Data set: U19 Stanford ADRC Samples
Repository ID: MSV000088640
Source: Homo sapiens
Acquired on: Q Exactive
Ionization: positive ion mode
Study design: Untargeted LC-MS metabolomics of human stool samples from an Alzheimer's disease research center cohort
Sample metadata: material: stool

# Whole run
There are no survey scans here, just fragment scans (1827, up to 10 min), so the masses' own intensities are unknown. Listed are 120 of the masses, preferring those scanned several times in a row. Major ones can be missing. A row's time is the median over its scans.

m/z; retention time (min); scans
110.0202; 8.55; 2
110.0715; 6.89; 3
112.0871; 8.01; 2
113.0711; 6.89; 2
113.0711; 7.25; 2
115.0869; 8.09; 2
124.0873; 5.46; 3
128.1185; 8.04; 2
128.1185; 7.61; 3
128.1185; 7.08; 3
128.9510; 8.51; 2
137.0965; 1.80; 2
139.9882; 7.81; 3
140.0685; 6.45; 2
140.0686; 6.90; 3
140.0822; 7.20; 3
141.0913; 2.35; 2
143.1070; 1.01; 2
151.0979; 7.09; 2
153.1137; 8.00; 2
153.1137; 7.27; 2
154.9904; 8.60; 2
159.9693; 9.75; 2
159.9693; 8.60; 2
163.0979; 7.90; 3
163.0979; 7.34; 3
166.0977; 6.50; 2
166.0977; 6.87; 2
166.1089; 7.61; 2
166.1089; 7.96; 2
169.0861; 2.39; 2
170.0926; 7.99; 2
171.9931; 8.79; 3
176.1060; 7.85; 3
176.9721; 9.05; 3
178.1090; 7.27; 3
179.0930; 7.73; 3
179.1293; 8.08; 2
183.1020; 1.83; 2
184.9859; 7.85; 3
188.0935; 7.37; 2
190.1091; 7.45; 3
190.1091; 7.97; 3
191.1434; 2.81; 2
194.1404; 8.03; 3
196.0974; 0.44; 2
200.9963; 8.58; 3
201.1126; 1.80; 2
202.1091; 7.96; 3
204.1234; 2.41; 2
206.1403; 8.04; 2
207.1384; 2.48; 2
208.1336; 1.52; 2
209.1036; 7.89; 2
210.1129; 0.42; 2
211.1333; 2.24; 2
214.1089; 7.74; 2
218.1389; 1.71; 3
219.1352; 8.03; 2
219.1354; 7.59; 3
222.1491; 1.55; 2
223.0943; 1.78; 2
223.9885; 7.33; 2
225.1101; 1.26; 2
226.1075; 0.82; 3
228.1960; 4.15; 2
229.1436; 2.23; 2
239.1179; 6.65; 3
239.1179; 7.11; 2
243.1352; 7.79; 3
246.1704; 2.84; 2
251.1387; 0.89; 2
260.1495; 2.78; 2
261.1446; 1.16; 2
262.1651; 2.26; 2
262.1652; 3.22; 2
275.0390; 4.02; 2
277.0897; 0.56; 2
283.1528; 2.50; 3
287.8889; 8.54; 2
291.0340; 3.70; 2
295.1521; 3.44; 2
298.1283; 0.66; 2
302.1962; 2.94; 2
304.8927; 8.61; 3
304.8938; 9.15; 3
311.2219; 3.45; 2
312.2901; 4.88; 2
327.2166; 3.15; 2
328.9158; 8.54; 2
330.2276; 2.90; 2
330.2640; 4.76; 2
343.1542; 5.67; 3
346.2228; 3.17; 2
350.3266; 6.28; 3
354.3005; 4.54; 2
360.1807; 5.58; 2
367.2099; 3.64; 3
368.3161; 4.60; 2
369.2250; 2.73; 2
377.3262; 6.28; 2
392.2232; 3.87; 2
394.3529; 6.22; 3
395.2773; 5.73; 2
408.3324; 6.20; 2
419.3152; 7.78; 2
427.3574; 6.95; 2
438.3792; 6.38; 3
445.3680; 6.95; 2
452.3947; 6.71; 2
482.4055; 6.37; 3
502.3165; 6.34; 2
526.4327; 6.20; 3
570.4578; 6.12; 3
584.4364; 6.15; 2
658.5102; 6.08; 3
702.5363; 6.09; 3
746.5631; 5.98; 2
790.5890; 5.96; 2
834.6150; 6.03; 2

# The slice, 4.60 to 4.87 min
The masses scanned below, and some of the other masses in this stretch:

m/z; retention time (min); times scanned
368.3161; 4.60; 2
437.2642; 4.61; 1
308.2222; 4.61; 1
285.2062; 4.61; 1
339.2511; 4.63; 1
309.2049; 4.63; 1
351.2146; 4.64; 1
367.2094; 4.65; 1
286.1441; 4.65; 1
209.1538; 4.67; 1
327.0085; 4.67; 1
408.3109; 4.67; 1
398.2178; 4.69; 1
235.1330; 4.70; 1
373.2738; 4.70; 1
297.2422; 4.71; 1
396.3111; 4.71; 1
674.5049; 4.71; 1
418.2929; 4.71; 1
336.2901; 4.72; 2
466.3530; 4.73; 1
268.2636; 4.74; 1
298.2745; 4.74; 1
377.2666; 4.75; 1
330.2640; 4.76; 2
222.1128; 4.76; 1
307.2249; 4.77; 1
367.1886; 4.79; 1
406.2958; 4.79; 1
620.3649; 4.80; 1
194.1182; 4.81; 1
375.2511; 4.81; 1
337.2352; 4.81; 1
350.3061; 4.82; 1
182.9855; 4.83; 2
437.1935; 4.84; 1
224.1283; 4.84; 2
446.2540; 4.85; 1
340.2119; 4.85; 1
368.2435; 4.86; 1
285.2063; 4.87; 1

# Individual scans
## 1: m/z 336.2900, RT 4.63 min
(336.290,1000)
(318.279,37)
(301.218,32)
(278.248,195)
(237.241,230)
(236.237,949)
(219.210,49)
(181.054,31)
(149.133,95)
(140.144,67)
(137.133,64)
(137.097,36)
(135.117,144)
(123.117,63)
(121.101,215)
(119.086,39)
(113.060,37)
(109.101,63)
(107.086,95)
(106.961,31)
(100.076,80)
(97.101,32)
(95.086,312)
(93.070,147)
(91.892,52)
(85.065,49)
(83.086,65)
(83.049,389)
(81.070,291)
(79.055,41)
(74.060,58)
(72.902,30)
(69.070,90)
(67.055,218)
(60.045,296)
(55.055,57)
Ion formula C21H38NO2+; adduct and structure open.
Peak assignments: 55.055 C4H7+; 60.045 C2H6NO+; 67.055 C5H7+; 69.070 C5H9+; 74.060 C3H8NO+; 79.055 C6H7+; 81.070 C6H9+; 83.049 C5H7O+; 83.086 C6H11+; 85.065 C5H9O+; 93.070 C7H9+; 95.086 C7H11+; 100.076 C5H10NO+; 107.086 C8H11+; 109.101 C8H13+; 119.086 C9H11+; 121.101 C9H13+; 123.117 C9H15+; 135.117 C10H15+; 137.133 C10H17+ loss of C11H21NO2; 140.144 C9H18N+ loss of C12H20O2; 149.133 C11H17+ loss of C10H21NO2; 236.237 C16H30N+ loss of C5H8O2; 278.248 C18H32NO+ loss of C3H6O; 336.290 C21H38NO2+ precursor

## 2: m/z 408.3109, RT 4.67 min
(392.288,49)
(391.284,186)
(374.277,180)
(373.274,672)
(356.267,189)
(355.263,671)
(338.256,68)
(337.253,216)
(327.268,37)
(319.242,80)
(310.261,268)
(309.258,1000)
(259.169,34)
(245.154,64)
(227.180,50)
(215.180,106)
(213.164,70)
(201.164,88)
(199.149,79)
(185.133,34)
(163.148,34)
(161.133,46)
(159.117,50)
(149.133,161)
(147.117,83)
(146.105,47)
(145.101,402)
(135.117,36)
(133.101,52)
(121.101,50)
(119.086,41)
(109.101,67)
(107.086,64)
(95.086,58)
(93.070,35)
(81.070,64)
Level 3: C24H38O4 | [M+NH4]+ | 12-Ketolithocholic acid or isomer | C1(=O)CC2C(CCC3CC(O)CCC32C)C2CCC(C(C)CCC(=O)O)C12C.
Peak assignments: 81.070 C6H9+; 93.070 C7H9+; 95.086 C7H11+; 107.086 C8H11+; 109.101 C8H13+; 119.086 C9H11+; 121.101 C9H13+; 133.101 C10H13+; 135.117 C10H15+; 145.101 C11H13+; 147.117 C11H15+; 149.133 C11H17+; 159.117 C12H15+; 161.133 C12H17+; 163.148 C12H19+; 185.133 C14H17+; 199.149 C15H19+; 201.164 C15H21+; 213.164 C16H21+; 215.180 C16H23+ loss of C8H19NO4; 309.258 C23H33+; 337.253 C24H33O+; 355.263 C24H35O2+ loss of 2 H2O + NH3; 373.274 C24H37O3+ loss of H2O + NH3; 391.284 C24H39O4+ loss of NH3

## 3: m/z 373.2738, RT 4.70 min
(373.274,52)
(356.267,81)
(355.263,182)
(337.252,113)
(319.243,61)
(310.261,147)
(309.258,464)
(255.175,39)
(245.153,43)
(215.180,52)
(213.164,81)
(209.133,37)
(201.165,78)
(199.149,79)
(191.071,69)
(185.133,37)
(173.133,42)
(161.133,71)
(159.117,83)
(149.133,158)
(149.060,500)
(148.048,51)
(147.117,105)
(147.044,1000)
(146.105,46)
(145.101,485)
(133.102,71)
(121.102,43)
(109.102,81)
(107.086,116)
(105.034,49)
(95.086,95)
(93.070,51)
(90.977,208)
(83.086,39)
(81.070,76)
Comes out with scan 2, and together they fit one molecule, C24H38O4, as [M+NH4]+ there and [M+H-H2O]+ here. So this ion is probably C24H37O3+.
Peak assignments: 81.070 C6H9+; 93.070 C7H9+; 95.086 C7H11+; 105.034 C7H5O+; 107.086 C8H11+; 109.102 C8H13+; 121.102 C9H13+; 133.102 C10H13+; 145.101 C11H13+; 147.044 C9H7O2+; 147.117 C11H15+; 149.060 C9H9O2+; 149.133 C11H17+; 159.117 C12H15+; 161.133 C12H17+; 173.133 C13H17+; 191.071 C11H11O3+ loss of C13H26; 199.149 C15H19+ loss of C9H18O3; 201.165 C15H21+ loss of C9H16O3; 213.164 C16H21+ loss of C8H16O3; 215.180 C16H23+ loss of C8H14O3; 245.153 C16H21O2+ loss of C8H16O; 309.258 C23H33+ loss of CH2O2 + H2O; 319.243 C24H31+ loss of 3 H2O; 337.252 C24H33O+ loss of 2 H2O; 355.263 C24H35O2+ loss of H2O; 373.274 C24H37O3+ precursor

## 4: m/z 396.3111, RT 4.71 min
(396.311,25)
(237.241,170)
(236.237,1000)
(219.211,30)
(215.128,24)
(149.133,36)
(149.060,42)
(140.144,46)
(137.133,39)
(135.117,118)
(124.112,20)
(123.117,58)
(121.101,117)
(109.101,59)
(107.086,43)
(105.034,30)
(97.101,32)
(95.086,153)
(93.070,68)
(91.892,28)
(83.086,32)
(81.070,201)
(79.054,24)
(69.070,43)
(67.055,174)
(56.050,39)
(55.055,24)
Ion formula C23H42NO4+; adduct and structure open. Likely class: Fatty Acyls.
Peak assignments: 67.055 C5H7+; 69.070 C5H9+; 81.070 C6H9+; 93.070 C7H9+; 95.086 C7H11+; 107.086 C8H11+; 109.101 C8H13+; 121.101 C9H13+; 123.117 C9H15+; 135.117 C10H15+; 140.144 C9H18N+; 149.060 C9H9O2+; 236.237 C16H30N+ loss of C7H12O4; 396.311 C23H42NO4+ precursor

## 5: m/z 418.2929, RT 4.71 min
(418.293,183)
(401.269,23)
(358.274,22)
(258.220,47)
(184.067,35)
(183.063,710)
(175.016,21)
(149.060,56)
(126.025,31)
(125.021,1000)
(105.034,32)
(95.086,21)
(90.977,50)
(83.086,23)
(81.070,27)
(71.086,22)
Ion formula C23H41NNaO4+; adduct and structure open. Another ion of the same compound would help confirm this.
Peak assignments: 125.021 C4H6NaO3+; 149.060 C9H9O2+; 183.063 C7H12NaO4+; 258.220 C16H29NNa+ loss of C7H12O4; 418.293 C23H41NNaO4+ precursor

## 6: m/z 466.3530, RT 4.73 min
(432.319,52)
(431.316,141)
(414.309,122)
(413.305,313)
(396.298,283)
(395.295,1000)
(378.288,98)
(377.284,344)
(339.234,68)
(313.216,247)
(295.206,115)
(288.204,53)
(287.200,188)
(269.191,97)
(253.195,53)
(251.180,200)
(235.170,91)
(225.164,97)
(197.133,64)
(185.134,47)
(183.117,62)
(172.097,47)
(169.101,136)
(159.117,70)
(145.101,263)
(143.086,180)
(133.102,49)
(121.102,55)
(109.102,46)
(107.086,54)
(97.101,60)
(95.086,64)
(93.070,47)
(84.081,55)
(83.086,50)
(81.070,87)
C27H48NO5+; most likely C27H44O5 as [M+NH4]+. No structure assigned.
Ranked candidates for C27H44O5 [M+NH4]+: 3alpha,12alpha-Dihydroxy-7-oxo-5beta-cholestan-26-oic acid, CC(CCCC(C)C1CCC2C3C(=O)CC4CC(O)CCC4(C)C3CC(O)C12C)C(=O)O: 15%; CC1(C)CCC(C(C)(O)C2CCC3(O)C4=CCC5CC(O)C(O)CC5(C)C4CCC23C)O1: 4%; something else: 81%
Peak assignments: 81.070 C6H9+; 83.086 C6H11+; 93.070 C7H9+; 95.086 C7H11+; 97.101 C7H13+; 107.086 C8H11+; 109.102 C8H13+; 121.102 C9H13+; 133.102 C10H13+; 143.086 C11H11+; 145.101 C11H13+; 159.117 C12H15+; 169.101 C13H13+; 172.097 C8H14NO3+; 183.117 C14H15+; 185.134 C14H17+; 197.133 C15H17+; 225.164 C17H21+; 235.170 C15H23O2+; 251.180 C19H23+; 253.195 C19H25+; 377.284 C27H37O+; 395.295 C27H39O2+; 413.305 C27H41O3+ loss of 2 H2O + NH3; 431.316 C27H43O4+ loss of H2O + NH3

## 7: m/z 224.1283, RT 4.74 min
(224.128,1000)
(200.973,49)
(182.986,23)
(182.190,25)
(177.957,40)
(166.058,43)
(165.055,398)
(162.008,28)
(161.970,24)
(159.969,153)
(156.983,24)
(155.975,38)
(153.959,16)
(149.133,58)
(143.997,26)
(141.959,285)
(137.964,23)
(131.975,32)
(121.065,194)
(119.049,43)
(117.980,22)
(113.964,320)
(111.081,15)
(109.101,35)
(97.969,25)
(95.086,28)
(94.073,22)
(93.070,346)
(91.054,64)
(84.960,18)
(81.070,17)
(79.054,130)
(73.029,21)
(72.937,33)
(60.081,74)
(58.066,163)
Ion formula C12H18NO3+; adduct and structure open.
Peak assignments: 58.066 C3H8N+ loss of C9H10O3; 60.081 C3H10N+ loss of C9H8O3; 73.029 C3H5O2+ loss of C9H13NO; 79.054 C6H7+ loss of C6H11NO3; 81.070 C6H9+ loss of C6H9NO3; 91.054 C7H7+ loss of C5H11NO3; 93.070 C7H9+ loss of C5H9NO3; 95.086 C7H11+ loss of C5H7NO3; 109.101 C8H13+ loss of C4H5NO3; 119.049 C8H7O+ loss of C4H11NO2; 121.065 C8H9O+ loss of C4H9NO2; 149.133 C11H17+ loss of CHNO3; 165.055 C9H9O3+ loss of C3H9N; 224.128 C12H18NO3+ precursor

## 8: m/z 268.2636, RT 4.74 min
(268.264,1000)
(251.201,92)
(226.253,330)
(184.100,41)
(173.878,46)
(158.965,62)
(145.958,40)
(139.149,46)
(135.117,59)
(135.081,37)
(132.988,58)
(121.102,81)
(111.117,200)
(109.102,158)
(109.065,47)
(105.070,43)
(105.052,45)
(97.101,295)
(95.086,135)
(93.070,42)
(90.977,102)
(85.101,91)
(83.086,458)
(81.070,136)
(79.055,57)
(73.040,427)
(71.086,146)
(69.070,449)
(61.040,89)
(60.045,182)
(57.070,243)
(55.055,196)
Ion formula C17H34NO+; adduct and structure open. A better scan would help confirm this.
Ranked candidates for C17H33NO [M+H]+: N-[(E)-pentadec-2-enyl]acetamide, CCCCCCCCCCCCC=CCNC(C)=O: 11%; something else: 89%
Peak assignments: 55.055 C4H7+; 57.070 C4H9+; 60.045 C2H6NO+; 69.070 C5H9+ loss of C12H25NO; 71.086 C5H11+ loss of C12H23NO; 79.055 C6H7+; 81.070 C6H9+ loss of C11H25NO; 83.086 C6H11+ loss of C11H23NO; 85.101 C6H13+ loss of C11H21NO; 93.070 C7H9+; 95.086 C7H11+ loss of C10H23NO; 97.101 C7H13+ loss of C10H21NO; 105.070 C8H9+; 109.065 C7H9O+; 109.102 C8H13+ loss of C9H21NO; 111.117 C8H15+ loss of C9H19NO; 121.102 C9H13+; 135.117 C10H15+; 139.149 C10H19+ loss of C7H15NO; 226.253 C15H32N+ loss of C2H2O; 268.264 C17H34NO+ precursor

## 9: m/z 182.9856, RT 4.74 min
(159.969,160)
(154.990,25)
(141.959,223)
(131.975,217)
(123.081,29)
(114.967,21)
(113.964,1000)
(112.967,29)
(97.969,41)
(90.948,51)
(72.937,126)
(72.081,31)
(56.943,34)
Reads as inorganic or metal-containing ion.

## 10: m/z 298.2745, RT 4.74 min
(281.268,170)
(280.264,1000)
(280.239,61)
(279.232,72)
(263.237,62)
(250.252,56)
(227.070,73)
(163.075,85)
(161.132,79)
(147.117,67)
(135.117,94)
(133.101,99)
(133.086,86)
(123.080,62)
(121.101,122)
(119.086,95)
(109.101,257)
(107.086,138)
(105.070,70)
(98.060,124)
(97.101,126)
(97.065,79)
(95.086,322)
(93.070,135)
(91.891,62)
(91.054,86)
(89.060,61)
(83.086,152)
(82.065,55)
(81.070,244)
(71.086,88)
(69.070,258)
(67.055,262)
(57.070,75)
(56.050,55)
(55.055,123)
Ion formula C18H36NO2+; adduct and structure open.
Peak assignments: 55.055 C4H7+; 56.050 C3H6N+; 57.070 C4H9+; 67.055 C5H7+; 69.070 C5H9+; 71.086 C5H11+; 81.070 C6H9+; 82.065 C5H8N+; 83.086 C6H11+; 91.054 C7H7+; 93.070 C7H9+; 95.086 C7H11+; 97.065 C6H9O+; 97.101 C7H13+; 98.060 C5H8NO+; 105.070 C8H9+; 107.086 C8H11+; 109.101 C8H13+ loss of C10H23NO2; 119.086 C9H11+; 121.101 C9H13+; 123.080 C8H11O+; 133.101 C10H13+; 135.117 C10H15+; 147.117 C11H15+; 161.132 C12H17+; 250.252 C17H32N+ loss of CH4O2; 263.237 C18H31O+ loss of H2O + NH3; 280.264 C18H34NO+ loss of H2O

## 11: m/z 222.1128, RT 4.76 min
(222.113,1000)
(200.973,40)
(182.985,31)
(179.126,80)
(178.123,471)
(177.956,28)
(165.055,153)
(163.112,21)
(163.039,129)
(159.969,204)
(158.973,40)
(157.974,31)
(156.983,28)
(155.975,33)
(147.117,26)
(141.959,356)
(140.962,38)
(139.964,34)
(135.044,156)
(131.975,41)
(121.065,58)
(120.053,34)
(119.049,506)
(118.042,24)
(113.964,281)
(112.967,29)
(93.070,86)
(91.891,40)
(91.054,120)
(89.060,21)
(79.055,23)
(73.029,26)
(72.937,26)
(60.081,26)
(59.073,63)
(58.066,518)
Ion formula C12H16NO3+; adduct and structure open.
Peak assignments: 58.066 C3H8N+ loss of C9H8O3; 60.081 C3H10N+ loss of C9H6O3; 73.029 C3H5O2+ loss of C9H11NO; 79.055 C6H7+ loss of C6H9NO3; 91.054 C7H7+ loss of C5H9NO3; 93.070 C7H9+ loss of C5H7NO3; 119.049 C8H7O+ loss of C4H9NO2; 121.065 C8H9O+ loss of C4H7NO2; 135.044 C8H7O2+ loss of C4H9NO; 147.117 C11H15+ loss of CHNO3; 163.039 C9H7O3+ loss of C3H9N; 165.055 C9H9O3+ loss of C3H7N; 178.123 C11H16NO+ loss of CO2; 222.113 C12H16NO3+ precursor

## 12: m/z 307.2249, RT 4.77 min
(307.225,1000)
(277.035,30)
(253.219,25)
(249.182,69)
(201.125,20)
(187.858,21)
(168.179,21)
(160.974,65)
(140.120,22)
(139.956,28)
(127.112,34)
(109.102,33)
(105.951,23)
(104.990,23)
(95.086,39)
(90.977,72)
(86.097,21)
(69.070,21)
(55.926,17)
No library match. No confident formula. Small ions: 127.112 C8H15O+, 109.102 C8H13+, 95.086 C7H11+, 86.097 C5H12N+, 69.070 C5H9+. Often a marker: 86.097 (leucine or isoleucine immonium); isomers are possible.

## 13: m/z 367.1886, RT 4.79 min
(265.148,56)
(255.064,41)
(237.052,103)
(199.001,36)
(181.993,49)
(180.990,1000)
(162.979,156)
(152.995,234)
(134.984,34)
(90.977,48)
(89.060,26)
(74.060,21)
C16H32O7P+; most likely C16H31O7P as [M+H]+. No structure assigned. Likely class: Organic phosphonic acids and derivatives.
Ranked candidates for C16H31O7P [M+H]+: CCCCOC(=O)CC(C(=O)O)P(=O)(OCCCC)OCCCC (in silico): 7%; CCCCOC(=O)CC(C(=O)OCCCC)P(=O)(OCC)OCC (in silico): 5%; something else: 88%
Peak assignments: 152.995 C3H6O5P+; 162.979 C4H4O5P+; 180.990 C4H6O6P+ loss of C12H26O; 237.052 C8H14O6P+ loss of C8H18O; 255.064 C8H16O7P+ loss of C8H16

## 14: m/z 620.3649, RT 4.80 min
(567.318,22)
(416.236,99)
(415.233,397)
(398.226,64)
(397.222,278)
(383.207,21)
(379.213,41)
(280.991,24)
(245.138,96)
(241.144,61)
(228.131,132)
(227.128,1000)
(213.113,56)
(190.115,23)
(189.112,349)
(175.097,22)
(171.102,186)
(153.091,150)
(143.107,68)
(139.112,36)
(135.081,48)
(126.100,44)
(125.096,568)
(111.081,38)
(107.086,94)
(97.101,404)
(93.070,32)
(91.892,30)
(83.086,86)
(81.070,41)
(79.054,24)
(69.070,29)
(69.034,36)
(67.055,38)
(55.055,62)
Best ion formula, uncertain: C30H54NO12+.
Peak assignments: 55.055 C4H7+; 81.070 C6H9+; 83.086 C6H11+; 97.101 C7H13+; 107.086 C8H11+; 125.096 C8H13O+; 135.081 C9H11O+; 143.107 C8H15O2+; 153.091 C9H13O2+; 171.102 C9H15O3+; 189.112 C9H17O4+; 213.113 C11H17O4+; 227.128 C12H19O4+; 241.144 C13H21O4+; 245.138 C12H21O5+; 397.222 C21H33O7+; 415.233 C21H35O8+

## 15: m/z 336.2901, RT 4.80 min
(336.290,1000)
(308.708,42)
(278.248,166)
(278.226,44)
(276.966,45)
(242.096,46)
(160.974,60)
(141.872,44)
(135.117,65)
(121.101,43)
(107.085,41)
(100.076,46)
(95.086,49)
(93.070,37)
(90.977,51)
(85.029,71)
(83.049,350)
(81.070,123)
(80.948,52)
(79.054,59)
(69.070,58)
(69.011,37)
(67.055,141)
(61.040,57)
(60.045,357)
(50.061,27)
Ion formula C21H38NO2+; adduct and structure open.
Peak assignments: 60.045 C2H6NO+; 67.055 C5H7+; 69.070 C5H9+; 79.054 C6H7+; 81.070 C6H9+; 83.049 C5H7O+; 85.029 C4H5O2+; 93.070 C7H9+; 95.086 C7H11+; 100.076 C5H10NO+; 107.085 C8H11+; 121.101 C9H13+; 135.117 C10H15+; 278.248 C18H32NO+ loss of C3H6O; 336.290 C21H38NO2+ precursor

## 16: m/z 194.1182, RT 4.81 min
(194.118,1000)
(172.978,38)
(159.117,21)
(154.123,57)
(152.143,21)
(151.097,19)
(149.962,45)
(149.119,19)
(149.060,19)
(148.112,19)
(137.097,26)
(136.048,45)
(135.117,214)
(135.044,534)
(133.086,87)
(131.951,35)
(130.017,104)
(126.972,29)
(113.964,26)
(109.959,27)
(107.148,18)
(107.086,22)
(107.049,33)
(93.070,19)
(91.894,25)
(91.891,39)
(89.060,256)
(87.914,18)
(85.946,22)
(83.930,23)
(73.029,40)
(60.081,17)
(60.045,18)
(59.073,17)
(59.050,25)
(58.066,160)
Best ion formula, uncertain: C11H16NO2+.
Peak assignments: 58.066 C3H8N+ loss of C8H8O2; 59.050 C3H7O+ loss of C8H9NO; 73.029 C3H5O2+ loss of C8H11N; 107.049 C7H7O+ loss of C4H9NO; 107.086 C8H11+ loss of C3H5NO2; 135.044 C8H7O2+ loss of C3H9N; 135.117 C10H15+ loss of CHNO2; 137.097 C9H13O+ loss of C2H3NO; 194.118 C11H16NO2+ precursor

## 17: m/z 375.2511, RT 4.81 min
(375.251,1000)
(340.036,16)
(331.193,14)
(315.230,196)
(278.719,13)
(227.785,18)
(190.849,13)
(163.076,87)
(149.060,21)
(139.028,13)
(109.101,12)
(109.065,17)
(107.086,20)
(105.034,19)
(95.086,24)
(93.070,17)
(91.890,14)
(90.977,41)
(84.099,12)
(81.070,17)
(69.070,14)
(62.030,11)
Best ion formula, uncertain: C21H36NaO4+.
Ranked candidates for C21H36O4 [M+Na]+: CC(=O)OC(C)CC1C(C)(OC(C)=O)CCC2C(C)(C)CCCC21C: 5%; C=C1CCC2C(C)(C)CCCC2(C)C1CCC(C)(O)C(O)C(=O)OC: 4%; C=CCC(CC(C)CCC1OC1(C)C(O)CC(=C)C(C)C)OC(C)=O: 3%; something else: 88%
Peak assignments: 69.070 C5H9+; 81.070 C6H9+; 93.070 C7H9+; 95.086 C7H11+; 105.034 C7H5O+; 107.086 C8H11+; 109.065 C7H9O+; 109.101 C8H13+; 149.060 C9H9O2+; 163.076 C10H11O2+; 315.230 C19H32NaO2+ loss of C2H4O2; 375.251 C21H36NaO4+ precursor

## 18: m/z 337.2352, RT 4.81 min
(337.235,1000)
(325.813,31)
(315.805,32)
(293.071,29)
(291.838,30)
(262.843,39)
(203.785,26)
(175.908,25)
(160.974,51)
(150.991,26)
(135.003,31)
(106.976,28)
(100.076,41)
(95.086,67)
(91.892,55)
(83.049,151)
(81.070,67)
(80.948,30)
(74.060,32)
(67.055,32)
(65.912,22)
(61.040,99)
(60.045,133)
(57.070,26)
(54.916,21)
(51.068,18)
Best ion formula, uncertain: C18H34NaO4+. A better scan would help confirm this.

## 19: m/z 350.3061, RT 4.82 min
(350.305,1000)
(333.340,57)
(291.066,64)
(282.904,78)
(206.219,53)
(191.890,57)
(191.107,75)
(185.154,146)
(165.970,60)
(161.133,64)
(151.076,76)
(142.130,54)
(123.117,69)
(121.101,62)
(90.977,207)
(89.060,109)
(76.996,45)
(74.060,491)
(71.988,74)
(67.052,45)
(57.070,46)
Best ion formula, uncertain: C22H40NO2+.
Peak assignments: 57.070 C4H9+; 74.060 C3H8NO+; 121.101 C9H13+; 123.117 C9H15+; 151.076 C9H11O2+ loss of C13H29N; 161.133 C12H17+ loss of C10H23NO2; 185.154 C11H21O2+ loss of C11H19N; 191.107 C12H15O2+; 350.305 C22H40NO2+ precursor

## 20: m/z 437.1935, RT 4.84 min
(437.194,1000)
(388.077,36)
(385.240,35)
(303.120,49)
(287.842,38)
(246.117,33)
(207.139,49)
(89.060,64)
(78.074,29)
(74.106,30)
Best ion formula, uncertain: C24H30NaO6+.

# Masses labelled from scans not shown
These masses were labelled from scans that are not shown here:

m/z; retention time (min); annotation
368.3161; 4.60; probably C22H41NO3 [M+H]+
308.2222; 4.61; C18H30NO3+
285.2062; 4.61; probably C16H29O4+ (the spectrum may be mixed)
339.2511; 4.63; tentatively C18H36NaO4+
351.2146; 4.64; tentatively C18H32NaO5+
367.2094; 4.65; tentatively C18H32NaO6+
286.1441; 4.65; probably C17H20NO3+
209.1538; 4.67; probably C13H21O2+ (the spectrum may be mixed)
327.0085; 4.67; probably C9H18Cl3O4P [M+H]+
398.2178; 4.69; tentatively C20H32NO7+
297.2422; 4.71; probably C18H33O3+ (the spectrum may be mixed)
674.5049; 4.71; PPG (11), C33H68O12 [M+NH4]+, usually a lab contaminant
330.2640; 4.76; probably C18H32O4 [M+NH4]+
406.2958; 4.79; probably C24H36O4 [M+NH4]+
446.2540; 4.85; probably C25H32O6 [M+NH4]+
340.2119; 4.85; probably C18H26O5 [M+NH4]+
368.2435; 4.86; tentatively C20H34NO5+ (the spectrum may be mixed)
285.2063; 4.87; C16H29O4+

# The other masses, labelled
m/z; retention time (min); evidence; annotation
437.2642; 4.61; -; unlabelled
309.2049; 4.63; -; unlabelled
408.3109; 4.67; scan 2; tentatively 12-Ketolithocholic acid or an isomer, C24H38O4 [M+NH4]+
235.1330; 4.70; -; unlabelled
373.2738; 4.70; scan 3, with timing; probably [M+H-H2O]+ of the molecule that gives 408.3109 (tentatively 12-Ketolithocholic acid or an isomer)
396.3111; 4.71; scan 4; C23H42NO4+
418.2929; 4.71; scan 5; probably C23H41NNaO4+
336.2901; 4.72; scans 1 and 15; C21H38NO2+
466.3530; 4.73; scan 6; probably C27H44O5 [M+NH4]+
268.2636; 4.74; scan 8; probably C17H34NO+
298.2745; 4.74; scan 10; C18H36NO2+
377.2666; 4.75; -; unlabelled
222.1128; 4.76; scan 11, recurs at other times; C12H16NO3+ (perhaps background, or a peak's tail)
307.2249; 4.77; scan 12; unlabelled
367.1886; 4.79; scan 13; probably C16H31O7P [M+H]+
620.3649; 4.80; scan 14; tentatively C30H54NO12+
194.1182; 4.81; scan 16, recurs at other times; tentatively C11H16NO2+ (perhaps background, or a peak's tail)
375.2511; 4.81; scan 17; tentatively C21H36NaO4+
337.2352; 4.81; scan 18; tentatively C18H34NaO4+
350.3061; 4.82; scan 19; tentatively C22H40NO2+
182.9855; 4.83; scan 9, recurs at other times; probably an inorganic or metal-containing ion (perhaps background, or a peak's tail)
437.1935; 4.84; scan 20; tentatively C24H30NaO6+
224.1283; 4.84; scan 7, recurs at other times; C12H18NO3+ (perhaps background, or a peak's tail)

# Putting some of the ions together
- At 4.67 min, 2 masses probably come from one molecule, tentatively 12-Ketolithocholic acid or an isomer (C24H38O4): 408.3109 [M+NH4]+ and 373.2738 [M+H-H2O]+.